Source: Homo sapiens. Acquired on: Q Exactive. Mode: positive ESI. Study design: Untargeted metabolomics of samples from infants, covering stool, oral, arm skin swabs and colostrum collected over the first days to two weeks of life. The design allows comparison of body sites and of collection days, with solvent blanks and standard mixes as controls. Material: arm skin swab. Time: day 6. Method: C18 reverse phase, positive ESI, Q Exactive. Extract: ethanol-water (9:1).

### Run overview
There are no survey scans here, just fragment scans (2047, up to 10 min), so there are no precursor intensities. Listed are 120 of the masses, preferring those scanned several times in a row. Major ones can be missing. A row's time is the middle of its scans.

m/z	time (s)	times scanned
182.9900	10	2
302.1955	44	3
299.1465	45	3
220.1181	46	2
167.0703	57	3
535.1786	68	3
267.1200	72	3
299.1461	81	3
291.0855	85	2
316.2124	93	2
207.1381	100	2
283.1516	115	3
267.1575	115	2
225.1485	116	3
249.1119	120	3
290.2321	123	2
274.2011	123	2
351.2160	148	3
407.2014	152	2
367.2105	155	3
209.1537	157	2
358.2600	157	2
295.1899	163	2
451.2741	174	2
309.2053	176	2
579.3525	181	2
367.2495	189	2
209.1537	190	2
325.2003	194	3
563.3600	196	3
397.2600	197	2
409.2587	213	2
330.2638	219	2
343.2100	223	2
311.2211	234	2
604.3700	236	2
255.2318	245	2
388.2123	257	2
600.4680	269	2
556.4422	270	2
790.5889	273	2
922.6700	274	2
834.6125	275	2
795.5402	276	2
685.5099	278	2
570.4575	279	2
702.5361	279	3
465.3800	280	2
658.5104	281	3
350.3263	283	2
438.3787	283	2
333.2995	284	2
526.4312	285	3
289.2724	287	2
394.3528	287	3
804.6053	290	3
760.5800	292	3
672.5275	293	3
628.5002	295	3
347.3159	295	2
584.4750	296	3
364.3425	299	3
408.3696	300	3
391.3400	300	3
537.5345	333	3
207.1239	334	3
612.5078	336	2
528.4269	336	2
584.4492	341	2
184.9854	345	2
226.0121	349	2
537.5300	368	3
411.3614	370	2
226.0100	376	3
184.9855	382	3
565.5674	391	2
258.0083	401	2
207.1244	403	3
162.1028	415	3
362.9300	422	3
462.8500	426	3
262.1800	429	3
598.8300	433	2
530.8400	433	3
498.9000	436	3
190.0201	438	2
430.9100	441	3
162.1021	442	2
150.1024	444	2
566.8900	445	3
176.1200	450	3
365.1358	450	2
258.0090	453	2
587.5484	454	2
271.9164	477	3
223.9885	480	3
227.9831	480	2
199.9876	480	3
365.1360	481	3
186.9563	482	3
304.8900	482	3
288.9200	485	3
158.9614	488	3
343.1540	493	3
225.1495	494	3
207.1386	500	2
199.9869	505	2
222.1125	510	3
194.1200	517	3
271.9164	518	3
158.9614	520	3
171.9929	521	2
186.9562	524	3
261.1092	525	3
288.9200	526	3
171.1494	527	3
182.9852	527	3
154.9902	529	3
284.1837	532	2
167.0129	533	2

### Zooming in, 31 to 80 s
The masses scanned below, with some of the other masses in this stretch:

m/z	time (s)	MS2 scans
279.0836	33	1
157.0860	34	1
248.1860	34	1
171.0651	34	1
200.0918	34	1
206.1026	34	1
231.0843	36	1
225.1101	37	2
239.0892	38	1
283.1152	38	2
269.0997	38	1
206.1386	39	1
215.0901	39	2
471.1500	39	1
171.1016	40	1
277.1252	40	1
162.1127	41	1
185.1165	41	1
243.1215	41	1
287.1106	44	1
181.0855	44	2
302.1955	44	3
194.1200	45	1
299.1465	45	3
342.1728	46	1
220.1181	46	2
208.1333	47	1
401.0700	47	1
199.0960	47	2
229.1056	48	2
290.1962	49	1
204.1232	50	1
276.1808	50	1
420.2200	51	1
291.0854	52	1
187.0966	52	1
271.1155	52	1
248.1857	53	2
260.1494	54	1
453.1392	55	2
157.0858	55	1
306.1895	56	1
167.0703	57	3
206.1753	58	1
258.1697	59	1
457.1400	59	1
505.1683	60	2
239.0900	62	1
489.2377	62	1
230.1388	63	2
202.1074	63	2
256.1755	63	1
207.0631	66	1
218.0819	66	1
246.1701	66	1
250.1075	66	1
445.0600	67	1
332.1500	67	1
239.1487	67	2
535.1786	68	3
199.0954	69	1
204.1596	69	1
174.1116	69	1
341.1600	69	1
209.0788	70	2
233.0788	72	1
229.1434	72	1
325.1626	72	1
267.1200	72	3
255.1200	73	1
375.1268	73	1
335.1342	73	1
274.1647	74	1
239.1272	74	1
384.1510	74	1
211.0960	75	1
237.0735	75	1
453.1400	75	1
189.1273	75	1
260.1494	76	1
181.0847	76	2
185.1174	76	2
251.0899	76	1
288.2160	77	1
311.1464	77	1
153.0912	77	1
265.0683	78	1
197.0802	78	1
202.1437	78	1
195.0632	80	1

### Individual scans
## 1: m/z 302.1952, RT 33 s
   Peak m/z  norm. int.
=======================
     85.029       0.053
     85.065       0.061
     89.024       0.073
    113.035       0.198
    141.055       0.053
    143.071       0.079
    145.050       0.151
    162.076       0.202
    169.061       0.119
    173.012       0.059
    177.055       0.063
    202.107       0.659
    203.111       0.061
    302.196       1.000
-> [M+H]+ of C15H27NO5; best candidate, uncertain: CC1(C)CC(OC(=O)CCC(=O)O)CC(C)(C)N1CCO. This scan alone may not settle the call.
Chance of each structure for C15H27NO5 [M+H]+: CC1(C)CC(OC(=O)CCC(=O)O)CC(C)(C)N1CCO 0.63 | none of these 0.37
Assigned peaks: 302.196 precursor | 202.107 C9H16NO4+ | 162.076 C6H12NO4+ | 145.050 C6H9O4+ | 143.071 C7H11O3+ | 141.055 C7H9O3+ | 89.024 C3H5O3+ | 85.065 C5H9O+ | 85.029 C4H5O2+

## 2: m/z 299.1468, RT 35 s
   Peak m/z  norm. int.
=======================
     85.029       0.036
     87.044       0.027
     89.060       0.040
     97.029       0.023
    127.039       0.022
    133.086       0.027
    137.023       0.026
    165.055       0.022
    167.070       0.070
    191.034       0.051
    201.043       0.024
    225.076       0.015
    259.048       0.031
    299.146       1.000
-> Tentative composition C13H24NaO6+. This scan alone may not settle the call.

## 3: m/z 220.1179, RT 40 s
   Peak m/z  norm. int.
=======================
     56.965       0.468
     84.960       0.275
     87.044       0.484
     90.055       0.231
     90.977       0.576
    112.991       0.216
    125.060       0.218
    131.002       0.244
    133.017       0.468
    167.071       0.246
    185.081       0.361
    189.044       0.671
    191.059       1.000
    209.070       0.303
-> Tentative composition C9H18NO5+. Some main peaks are unassigned, so the spectrum may be mixed.

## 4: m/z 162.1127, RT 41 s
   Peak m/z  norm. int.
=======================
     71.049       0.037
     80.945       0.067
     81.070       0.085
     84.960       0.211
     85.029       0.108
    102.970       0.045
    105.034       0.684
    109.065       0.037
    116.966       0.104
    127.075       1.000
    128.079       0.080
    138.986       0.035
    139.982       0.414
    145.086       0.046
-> C7H16NO3+; most likely C7H12O3 as [M+NH4]+. No structure assigned. Some main peaks are unassigned, so the spectrum may be mixed.

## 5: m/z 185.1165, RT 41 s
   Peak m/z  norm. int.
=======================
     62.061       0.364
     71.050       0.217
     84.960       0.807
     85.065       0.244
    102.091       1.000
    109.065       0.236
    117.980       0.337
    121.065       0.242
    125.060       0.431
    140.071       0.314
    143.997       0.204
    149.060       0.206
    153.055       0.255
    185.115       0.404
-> Composition C10H17O3+; not identified further. This scan alone may not settle the call. Some main peaks are unassigned, so the spectrum may be mixed.

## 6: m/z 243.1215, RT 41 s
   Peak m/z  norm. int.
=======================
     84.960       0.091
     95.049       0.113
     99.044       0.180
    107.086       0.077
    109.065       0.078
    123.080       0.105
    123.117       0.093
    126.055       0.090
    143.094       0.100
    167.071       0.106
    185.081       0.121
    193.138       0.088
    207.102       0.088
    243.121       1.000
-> Losses from the precursor: 2 H2O to 207.102. By mass alone: 123.117 C9H15+, 107.086 C8H11+. No formula scored well. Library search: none.

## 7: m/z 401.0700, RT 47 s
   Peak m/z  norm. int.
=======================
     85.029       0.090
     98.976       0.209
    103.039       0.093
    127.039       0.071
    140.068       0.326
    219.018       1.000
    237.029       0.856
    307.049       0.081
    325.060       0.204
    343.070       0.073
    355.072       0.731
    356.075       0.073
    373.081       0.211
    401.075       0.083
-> By mass alone: 103.039 C4H7O3+, 85.029 C4H5O2+. No formula scored well. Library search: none.

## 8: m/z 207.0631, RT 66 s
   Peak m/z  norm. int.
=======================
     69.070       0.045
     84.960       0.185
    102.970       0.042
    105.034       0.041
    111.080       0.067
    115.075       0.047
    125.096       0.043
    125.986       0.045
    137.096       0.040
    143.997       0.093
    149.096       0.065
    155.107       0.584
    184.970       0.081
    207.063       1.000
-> Composition C9H12NaO4+; not identified further. This ion alone may not settle the call.

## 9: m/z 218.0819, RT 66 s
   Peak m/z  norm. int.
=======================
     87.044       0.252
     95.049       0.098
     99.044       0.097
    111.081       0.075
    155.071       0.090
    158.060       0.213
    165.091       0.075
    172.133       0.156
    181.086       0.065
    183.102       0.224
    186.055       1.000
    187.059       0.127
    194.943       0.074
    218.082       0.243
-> C12H12NO3+; most likely C12H11NO3 as [M+H]+. No structure assigned.
Assigned peaks: 218.082 precursor | 186.055 C11H8NO2+ | 158.060 C10H8NO+ | 99.044 C5H7O2+ | 95.049 C6H7O+ | 87.044 C4H7O2+

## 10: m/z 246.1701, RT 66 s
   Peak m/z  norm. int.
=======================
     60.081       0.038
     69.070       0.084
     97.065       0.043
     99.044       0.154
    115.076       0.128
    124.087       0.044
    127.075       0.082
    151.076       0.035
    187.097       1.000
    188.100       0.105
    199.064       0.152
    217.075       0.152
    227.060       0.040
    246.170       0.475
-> C12H24NO4+; most likely C12H24NO4 as [M]+. No structure assigned.
Chance of each structure for C12H24NO4 [M]+: 2-(6-carboxyhexanoyloxy)ethyl-trimethylazanium, C[N+](C)(C)CCOC(=O)CCCCCC(=O)O (in silico) 0.12 | none of these 0.88
Assigned peaks: 246.170 precursor | 187.097 C9H15O4+ | 127.075 C7H11O2+ | 115.076 C6H11O2+ | 99.044 C5H7O2+ | 97.065 C6H9O+ | 69.070 C5H9+

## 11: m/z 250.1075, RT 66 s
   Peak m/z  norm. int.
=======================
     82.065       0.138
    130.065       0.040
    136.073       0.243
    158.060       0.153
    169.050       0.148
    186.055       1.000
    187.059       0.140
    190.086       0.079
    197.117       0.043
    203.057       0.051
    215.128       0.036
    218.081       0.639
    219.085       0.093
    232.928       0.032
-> C13H16NO4+; most likely C13H15NO4 as [M+H]+. No structure assigned.
Assigned peaks: 218.081 C12H12NO3+ | 190.086 C11H12NO2+ | 186.055 C11H8NO2+ | 169.050 C8H9O4+ | 158.060 C10H8NO+ | 82.065 C5H8N+

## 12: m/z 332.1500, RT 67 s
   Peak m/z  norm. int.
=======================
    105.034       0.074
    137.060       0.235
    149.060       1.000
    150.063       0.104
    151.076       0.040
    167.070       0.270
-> [M+NH4]+ of C18H18O5; best candidate, uncertain: Diethylene glycol dibenzoate, O=C(OCCOCCOC(=O)c1ccccc1)c1ccccc1.
Chance of each structure for C18H18O5 [M+NH4]+: Diethylene glycol dibenzoate, O=C(OCCOCCOC(=O)c1ccccc1)c1ccccc1 0.67 | none of these 0.33
Assigned peaks: 167.070 C9H11O3+ | 151.076 C9H11O2+ | 149.060 C9H9O2+ | 137.060 C8H9O2+ | 105.034 C7H5O+

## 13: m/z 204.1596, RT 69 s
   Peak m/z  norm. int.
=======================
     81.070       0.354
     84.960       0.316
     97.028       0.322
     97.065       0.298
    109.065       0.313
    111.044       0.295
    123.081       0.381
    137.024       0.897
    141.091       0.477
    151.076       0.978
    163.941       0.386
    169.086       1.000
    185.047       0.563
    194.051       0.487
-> Composition C10H22NO3+; not identified further. This scan alone may not settle the call. Some main peaks are unassigned, so the spectrum may be mixed.

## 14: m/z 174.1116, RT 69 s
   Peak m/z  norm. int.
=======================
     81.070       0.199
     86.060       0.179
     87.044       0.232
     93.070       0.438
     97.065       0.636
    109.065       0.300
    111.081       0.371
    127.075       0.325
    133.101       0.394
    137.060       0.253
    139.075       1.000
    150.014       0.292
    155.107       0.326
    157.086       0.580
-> C8H16NO3+; most likely C8H12O3 as [M+NH4]+. No structure assigned. This scan alone may not settle the call.
Assigned peaks: 157.086 C8H13O3+ | 139.075 C8H11O2+ | 127.075 C7H11O2+ | 111.081 C7H11O+ | 109.065 C7H9O+ | 97.065 C6H9O+ | 93.070 C7H9+ | 87.044 C4H7O2+ | 81.070 C6H9+

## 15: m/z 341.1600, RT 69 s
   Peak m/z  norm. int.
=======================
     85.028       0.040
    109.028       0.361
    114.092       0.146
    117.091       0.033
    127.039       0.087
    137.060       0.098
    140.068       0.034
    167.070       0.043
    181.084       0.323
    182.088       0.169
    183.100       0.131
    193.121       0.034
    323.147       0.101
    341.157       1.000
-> By mass alone: 85.028 C4H5O2+. No formula scored well. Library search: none.

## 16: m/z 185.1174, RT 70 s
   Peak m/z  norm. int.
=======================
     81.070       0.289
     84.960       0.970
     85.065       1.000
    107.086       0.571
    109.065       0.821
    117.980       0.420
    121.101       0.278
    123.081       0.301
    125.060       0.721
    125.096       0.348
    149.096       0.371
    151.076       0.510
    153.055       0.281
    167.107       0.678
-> C10H17O3+; most likely C10H16O3 as [M+H]+. No structure assigned.
Assigned peaks: 167.107 C10H15O2+ | 151.076 C9H11O2+ | 149.096 C10H13O+ | 125.060 C7H9O2+ | 109.065 C7H9O+ | 107.086 C8H11+ | 85.065 C5H9O+ | 81.070 C6H9+

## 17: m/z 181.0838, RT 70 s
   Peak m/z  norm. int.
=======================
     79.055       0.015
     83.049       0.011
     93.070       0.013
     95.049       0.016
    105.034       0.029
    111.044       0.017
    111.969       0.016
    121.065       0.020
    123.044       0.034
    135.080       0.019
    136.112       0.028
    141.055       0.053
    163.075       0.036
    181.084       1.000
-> Tentative composition C8H14NaO3+.

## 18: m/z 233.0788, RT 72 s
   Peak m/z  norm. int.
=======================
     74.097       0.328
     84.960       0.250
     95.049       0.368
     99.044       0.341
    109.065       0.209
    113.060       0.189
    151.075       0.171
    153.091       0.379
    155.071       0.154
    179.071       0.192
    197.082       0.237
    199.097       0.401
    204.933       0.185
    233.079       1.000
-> Tentative composition C11H14NaO4+. This scan alone may not settle the call.
Assigned peaks: 233.079 precursor | 197.082 C10H13O4+ | 179.071 C10H11O3+ | 155.071 C8H11O3+ | 153.091 C9H13O2+ | 151.075 C9H11O2+ | 113.060 C6H9O2+ | 109.065 C7H9O+ | 99.044 C5H7O2+ | 95.049 C6H7O+

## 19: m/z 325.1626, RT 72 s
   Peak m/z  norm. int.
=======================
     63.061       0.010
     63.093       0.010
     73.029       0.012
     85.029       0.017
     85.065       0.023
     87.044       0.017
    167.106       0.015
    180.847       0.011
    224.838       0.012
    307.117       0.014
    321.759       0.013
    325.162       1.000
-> Tentative composition C15H26NaO6+. This scan alone may not settle the call.
Assigned peaks: 325.162 precursor | 167.106 C10H15O2+ | 87.044 C4H7O2+ | 85.065 C5H9O+ | 85.029 C4H5O2+ | 73.029 C3H5O2+

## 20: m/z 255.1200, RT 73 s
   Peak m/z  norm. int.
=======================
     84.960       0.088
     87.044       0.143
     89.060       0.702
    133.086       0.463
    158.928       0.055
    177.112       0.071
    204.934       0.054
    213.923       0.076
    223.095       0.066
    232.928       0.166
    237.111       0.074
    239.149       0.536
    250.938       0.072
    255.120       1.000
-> C11H20NaO5+; most likely C11H20O5 as [M+Na]+. No structure assigned. This scan alone may not settle the call.
Assigned peaks: 255.120 precursor | 237.111 C11H18NaO4+ | 223.095 C10H16NaO4+ | 177.112 C8H17O4+ | 133.086 C6H13O3+ | 89.060 C4H9O2+ | 87.044 C4H7O2+

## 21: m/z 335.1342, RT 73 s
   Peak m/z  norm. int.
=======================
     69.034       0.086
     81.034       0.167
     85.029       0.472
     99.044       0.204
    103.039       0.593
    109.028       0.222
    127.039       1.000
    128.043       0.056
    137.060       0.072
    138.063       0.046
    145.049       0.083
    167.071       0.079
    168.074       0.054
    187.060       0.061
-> C14H23O9+; most likely C14H22O9 as [M+H]+. No structure assigned.
Assigned peaks: 187.060 C8H11O5+ | 167.071 C9H11O3+ | 145.049 C6H9O4+ | 137.060 C8H9O2+ | 127.039 C6H7O3+ | 109.028 C6H5O2+ | 103.039 C4H7O3+ | 99.044 C5H7O2+ | 85.029 C4H5O2+ | 81.034 C5H5O+ | 69.034 C4H5O+

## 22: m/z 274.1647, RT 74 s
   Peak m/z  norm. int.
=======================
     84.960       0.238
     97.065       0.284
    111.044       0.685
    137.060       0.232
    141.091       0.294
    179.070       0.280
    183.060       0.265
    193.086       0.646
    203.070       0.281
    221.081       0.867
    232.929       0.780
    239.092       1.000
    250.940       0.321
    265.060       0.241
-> Tentative composition C13H24NO5+. This scan alone may not settle the call. Some main peaks are unassigned, so the spectrum may be mixed.

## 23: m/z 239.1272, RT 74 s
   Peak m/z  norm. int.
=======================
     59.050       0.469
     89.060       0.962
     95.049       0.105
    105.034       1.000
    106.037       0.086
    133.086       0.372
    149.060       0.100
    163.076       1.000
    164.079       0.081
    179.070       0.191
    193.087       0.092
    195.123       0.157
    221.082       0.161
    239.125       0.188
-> C13H19O4+; most likely C13H18O4 as [M+H]+. No structure assigned. This scan alone may not settle the call.
Assigned peaks: 193.087 C11H13O3+ | 179.070 C10H11O3+ | 163.076 C10H11O2+ | 149.060 C9H9O2+ | 133.086 C6H13O3+ | 105.034 C7H5O+ | 95.049 C6H7O+ | 89.060 C4H9O2+ | 59.050 C3H7O+

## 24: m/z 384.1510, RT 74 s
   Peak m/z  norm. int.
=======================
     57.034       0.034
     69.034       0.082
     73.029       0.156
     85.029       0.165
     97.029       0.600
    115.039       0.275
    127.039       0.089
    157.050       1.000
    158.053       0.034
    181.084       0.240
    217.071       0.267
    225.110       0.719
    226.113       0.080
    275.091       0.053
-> C14H26NO11+; most likely C14H22O11 as [M+NH4]+. No structure assigned.
Assigned peaks: 217.071 C9H13O6+ | 157.050 C7H9O4+ | 127.039 C6H7O3+ | 115.039 C5H7O3+ | 97.029 C5H5O2+ | 85.029 C4H5O2+ | 73.029 C3H5O2+ | 69.034 C4H5O+

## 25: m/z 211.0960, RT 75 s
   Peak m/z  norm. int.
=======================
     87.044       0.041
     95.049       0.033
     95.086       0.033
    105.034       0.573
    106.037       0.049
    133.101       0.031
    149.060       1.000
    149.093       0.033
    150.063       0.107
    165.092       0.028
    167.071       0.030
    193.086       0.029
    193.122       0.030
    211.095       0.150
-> Tentatively 2-(2-Hydroxyethoxy)ethyl benzoate, O=C(OCCOCCO)c1ccccc1 or a related isomer (C11H14O4, [M+H]+).
Chance of each structure for C11H14O4 [M+H]+: 2-(2-Hydroxyethoxy)ethyl benzoate, O=C(OCCOCCO)c1ccccc1 0.43 | none of these 0.57
Assigned peaks: 211.095 precursor | 149.060 C9H9O2+ | 105.034 C7H5O+ | 87.044 C4H7O2+

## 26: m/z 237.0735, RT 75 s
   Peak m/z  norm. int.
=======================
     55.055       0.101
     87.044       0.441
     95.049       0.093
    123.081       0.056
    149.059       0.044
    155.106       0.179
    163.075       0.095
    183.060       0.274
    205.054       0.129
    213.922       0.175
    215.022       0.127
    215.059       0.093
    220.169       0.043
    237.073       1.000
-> Tentative composition C10H14NaO5+. This scan alone may not settle the call.

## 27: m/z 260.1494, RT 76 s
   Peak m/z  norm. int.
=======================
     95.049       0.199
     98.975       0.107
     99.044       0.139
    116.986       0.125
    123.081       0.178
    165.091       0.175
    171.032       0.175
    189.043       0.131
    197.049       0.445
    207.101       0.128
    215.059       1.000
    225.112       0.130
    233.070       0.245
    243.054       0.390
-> Tentative composition C12H22NO5+. This scan alone may not settle the call. Some main peaks are unassigned, so the spectrum may be mixed.

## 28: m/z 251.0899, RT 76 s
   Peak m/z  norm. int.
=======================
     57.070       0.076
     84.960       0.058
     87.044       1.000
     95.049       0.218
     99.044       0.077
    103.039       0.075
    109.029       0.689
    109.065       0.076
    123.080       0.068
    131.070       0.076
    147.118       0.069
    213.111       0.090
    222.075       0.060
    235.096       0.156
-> C11H16NaO5+; most likely C11H16O5 as [M+Na]+. No structure assigned. This scan alone may not settle the call.
Assigned peaks: 131.070 C6H11O3+ | 109.065 C7H9O+ | 109.029 C6H5O2+ | 103.039 C4H7O3+ | 99.044 C5H7O2+ | 95.049 C6H7O+ | 87.044 C4H7O2+ | 57.070 C4H9+

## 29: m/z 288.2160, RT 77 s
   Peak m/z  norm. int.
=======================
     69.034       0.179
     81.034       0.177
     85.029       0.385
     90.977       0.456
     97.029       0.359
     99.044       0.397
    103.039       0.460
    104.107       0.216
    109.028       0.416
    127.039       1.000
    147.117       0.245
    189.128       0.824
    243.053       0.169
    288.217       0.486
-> By mass alone: 104.107 C5H14NO+, 103.039 C4H7O3+, 85.029 C4H5O2+. No formula scored well. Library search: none.

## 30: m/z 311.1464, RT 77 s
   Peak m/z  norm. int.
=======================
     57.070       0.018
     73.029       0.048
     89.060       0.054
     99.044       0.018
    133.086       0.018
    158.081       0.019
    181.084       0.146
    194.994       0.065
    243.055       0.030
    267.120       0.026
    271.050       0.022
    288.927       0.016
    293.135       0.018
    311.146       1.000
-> Tentative composition C14H24NaO6+.
Chance of each structure for C14H24O6 [M+Na]+: oscr#13, CC1OC(OCCCCCC=CC(=O)O)C(O)CC1O 0.10 | ascr#13, CC(CCCC=CC(=O)O)OC1OC(C)C(O)CC1O 0.06 | CC(C=CCC(=O)O)C(C)OC1OC(C)C(O)CC1O 0.04 | CC1OC(OC(C)(C)CCC=CC(=O)O)C(O)CC1O 0.04 | none of these 0.76
Assigned peaks: 311.146 precursor | 293.135 C14H22NaO5+ | 267.120 C12H20NaO5+ | 181.084 C8H14NaO3+ | 133.086 C6H13O3+ | 99.044 C5H7O2+ | 89.060 C4H9O2+ | 73.029 C3H5O2+ | 57.070 C4H9+

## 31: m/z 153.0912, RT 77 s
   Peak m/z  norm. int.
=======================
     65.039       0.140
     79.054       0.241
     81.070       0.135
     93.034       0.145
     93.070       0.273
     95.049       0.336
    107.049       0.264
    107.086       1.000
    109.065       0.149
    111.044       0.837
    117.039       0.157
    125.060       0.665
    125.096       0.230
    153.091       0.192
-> C9H13O2+; most likely C9H12O2 as [M+H]+. No structure assigned.
Assigned peaks: 153.091 precursor | 125.060 C7H9O2+ | 111.044 C6H7O2+ | 109.065 C7H9O+ | 107.086 C8H11+ | 107.049 C7H7O+ | 95.049 C6H7O+ | 93.070 C7H9+ | 93.034 C6H5O+ | 81.070 C6H9+ | 79.054 C6H7+ | 65.039 C5H5+

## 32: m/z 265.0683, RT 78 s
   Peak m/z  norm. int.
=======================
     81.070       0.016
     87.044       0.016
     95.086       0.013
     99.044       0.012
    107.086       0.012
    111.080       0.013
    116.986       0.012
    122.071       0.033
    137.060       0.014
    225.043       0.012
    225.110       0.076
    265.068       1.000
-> C11H14NaO6+; most likely C11H14O6 as [M+Na]+. No structure assigned. Likely class: Organooxygen compounds. This ion alone may not settle the call.
Assigned peaks: 265.068 precursor | 137.060 C8H9O2+ | 111.080 C7H11O+ | 107.086 C8H11+ | 99.044 C5H7O2+ | 95.086 C7H11+ | 87.044 C4H7O2+ | 81.070 C6H9+

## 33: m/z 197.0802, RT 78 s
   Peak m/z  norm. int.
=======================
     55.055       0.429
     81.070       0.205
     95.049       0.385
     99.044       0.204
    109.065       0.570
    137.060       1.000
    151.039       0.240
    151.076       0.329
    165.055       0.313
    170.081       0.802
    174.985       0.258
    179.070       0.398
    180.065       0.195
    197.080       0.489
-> Composition C10H13O4+; not identified further. This scan alone may not settle the call.
Chance of each structure for C10H12O4 [M+H]+: Cantharidin, CC12C(=O)OC(=O)C1(C)C1CCC2O1 0.20 | 4Hydroxy3MEthoxyPhenylPropionic acid, COc1cc(CCC(=O)O)ccc1O 0.05 | Furanone A, CCCC1=C(C=CC(=O)O)C(=O)CO1 0.03 | COc1ccc(CCC(=O)O)cc1O 0.03 | none of these 0.69
Assigned peaks: 197.080 precursor | 179.070 C10H11O3+ | 165.055 C9H9O3+ | 151.076 C9H11O2+ | 151.039 C8H7O3+ | 137.060 C8H9O2+ | 109.065 C7H9O+ | 99.044 C5H7O2+ | 95.049 C6H7O+ | 81.070 C6H9+ | 55.055 C4H7+

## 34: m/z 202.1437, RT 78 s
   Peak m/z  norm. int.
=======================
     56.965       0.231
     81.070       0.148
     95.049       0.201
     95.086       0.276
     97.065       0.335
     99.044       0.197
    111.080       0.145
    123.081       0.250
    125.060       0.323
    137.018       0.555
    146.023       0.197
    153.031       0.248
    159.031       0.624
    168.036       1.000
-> Comes out with scan 16, and the two masses fit one molecule, C10H16O3, as [M+H]+ there and [M+NH4]+ here. That would make the ion C10H20NO3+.

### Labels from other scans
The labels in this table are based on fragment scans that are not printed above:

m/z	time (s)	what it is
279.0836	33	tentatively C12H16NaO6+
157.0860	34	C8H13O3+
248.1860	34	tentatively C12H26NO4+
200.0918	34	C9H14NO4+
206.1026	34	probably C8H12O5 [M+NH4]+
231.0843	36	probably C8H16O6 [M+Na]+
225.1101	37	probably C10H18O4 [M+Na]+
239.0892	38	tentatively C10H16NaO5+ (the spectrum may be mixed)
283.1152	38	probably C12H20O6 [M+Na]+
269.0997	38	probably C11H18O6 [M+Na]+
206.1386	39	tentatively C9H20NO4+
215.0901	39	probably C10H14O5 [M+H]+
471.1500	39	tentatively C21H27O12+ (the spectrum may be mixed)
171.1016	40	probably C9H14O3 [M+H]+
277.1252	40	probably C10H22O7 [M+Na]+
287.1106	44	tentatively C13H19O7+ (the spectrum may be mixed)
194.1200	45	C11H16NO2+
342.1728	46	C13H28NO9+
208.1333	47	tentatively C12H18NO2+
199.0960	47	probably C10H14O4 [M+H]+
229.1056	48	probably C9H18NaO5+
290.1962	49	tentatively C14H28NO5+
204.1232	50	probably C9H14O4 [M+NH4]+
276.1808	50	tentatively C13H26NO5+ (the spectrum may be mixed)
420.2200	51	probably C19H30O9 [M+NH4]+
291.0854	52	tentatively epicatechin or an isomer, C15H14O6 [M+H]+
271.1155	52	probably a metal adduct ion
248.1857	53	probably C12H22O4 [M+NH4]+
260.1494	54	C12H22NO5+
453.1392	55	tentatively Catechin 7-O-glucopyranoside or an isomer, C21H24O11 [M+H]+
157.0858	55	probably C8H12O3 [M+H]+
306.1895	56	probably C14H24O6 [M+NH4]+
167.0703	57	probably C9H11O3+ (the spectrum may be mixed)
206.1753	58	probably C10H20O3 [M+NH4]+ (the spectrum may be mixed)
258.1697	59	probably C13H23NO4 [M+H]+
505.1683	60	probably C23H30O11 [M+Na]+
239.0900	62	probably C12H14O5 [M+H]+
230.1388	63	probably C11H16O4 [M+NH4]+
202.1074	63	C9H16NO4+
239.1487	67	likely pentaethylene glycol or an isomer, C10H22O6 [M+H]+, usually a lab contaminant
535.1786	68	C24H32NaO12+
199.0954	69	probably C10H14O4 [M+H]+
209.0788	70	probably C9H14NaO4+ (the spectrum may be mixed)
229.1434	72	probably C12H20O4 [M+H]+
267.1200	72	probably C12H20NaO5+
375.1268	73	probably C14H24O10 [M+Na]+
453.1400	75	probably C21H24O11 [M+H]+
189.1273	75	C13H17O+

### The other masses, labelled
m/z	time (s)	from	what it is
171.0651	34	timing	probably [M+H-H2O]+ of the molecule that gives 206.1026 (C8H12O5)
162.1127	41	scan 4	probably C7H12O3 [M+NH4]+ (the spectrum may be mixed)
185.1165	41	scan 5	probably C10H17O3+ (the spectrum may be mixed)
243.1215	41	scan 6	unknown
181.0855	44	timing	probably [M+H-H2O]+ of the molecule that gives 199.0960 (C10H14O4)
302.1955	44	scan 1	tentatively CC1(C)CC(OC(=O)CCC(=O)O)CC(C)(C)N1CCO, C15H27NO5 [M+H]+, usually a lab contaminant
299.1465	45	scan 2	tentatively C13H24NaO6+
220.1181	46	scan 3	tentatively C9H18NO5+ (the spectrum may be mixed)
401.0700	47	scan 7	unknown
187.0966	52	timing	probably [M+H]+ of the molecule that gives 204.1232 (C9H14O4)
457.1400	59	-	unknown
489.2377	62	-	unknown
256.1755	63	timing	probably [M+NH4]+ of the molecule that gives 239.1487 (likely pentaethylene glycol or an isomer), usually a lab contaminant
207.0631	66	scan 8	probably C9H12NaO4+
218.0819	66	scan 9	probably C12H11NO3 [M+H]+
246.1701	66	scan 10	probably C12H24NO4 [M]+
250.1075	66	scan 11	probably C13H15NO4 [M+H]+
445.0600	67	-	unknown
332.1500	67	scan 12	tentatively Diethylene glycol dibenzoate, C18H18O5 [M+NH4]+, usually a lab contaminant
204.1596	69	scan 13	probably C10H22NO3+ (the spectrum may be mixed)
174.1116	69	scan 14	probably C8H12O3 [M+NH4]+
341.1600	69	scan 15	unknown
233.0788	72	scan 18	tentatively C11H14NaO4+
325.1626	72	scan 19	tentatively C15H26NaO6+
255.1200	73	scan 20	probably C11H20O5 [M+Na]+
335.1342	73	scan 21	probably C14H22O9 [M+H]+
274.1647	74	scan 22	tentatively C13H24NO5+ (the spectrum may be mixed)
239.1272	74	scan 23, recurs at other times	probably C13H18O4 [M+H]+ (perhaps background, or a peak's tail)
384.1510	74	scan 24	probably C14H22O11 [M+NH4]+
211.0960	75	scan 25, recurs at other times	tentatively 2-(2-Hydroxyethoxy)ethyl benzoate or an isomer, C11H14O4 [M+H]+, usually a lab contaminant (perhaps background, or a peak's tail)
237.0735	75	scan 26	tentatively C10H14NaO5+
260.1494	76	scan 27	tentatively C12H22NO5+ (the spectrum may be mixed)
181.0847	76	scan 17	tentatively C8H14NaO3+
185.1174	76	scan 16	probably C10H16O3 [M+H]+
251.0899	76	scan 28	probably C11H16O5 [M+Na]+
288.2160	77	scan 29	unknown
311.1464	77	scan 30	tentatively C14H24NaO6+
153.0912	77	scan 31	probably C9H12O2 [M+H]+
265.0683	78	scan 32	probably C11H14O6 [M+Na]+
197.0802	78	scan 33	probably C10H13O4+
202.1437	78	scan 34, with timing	probably [M+NH4]+ of the molecule that gives 185.1174 (C10H16O3)
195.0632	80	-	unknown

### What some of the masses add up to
- At 34 s, 2 masses probably come from one molecule, C8H12O5: 206.1026 [M+NH4]+ and 171.0651 [M+H-H2O]+.
- At 47 s, 2 masses probably come from one molecule, C10H14O4: 199.0960 [M+H]+ and 181.0855 [M+H-H2O]+.
- At 50 s, 2 masses probably come from one molecule, C9H14O4: 204.1232 [M+NH4]+ and 187.0966 [M+H]+.
- At 67 s, 2 masses probably come from one molecule, likely pentaethylene glycol or an isomer (C10H22O6), usually a lab contaminant: 239.1487 [M+H]+ and 256.1755 [M+NH4]+.
- At 76 s, 2 masses probably come from one molecule, C10H16O3: 185.1174 [M+H]+ and 202.1437 [M+NH4]+.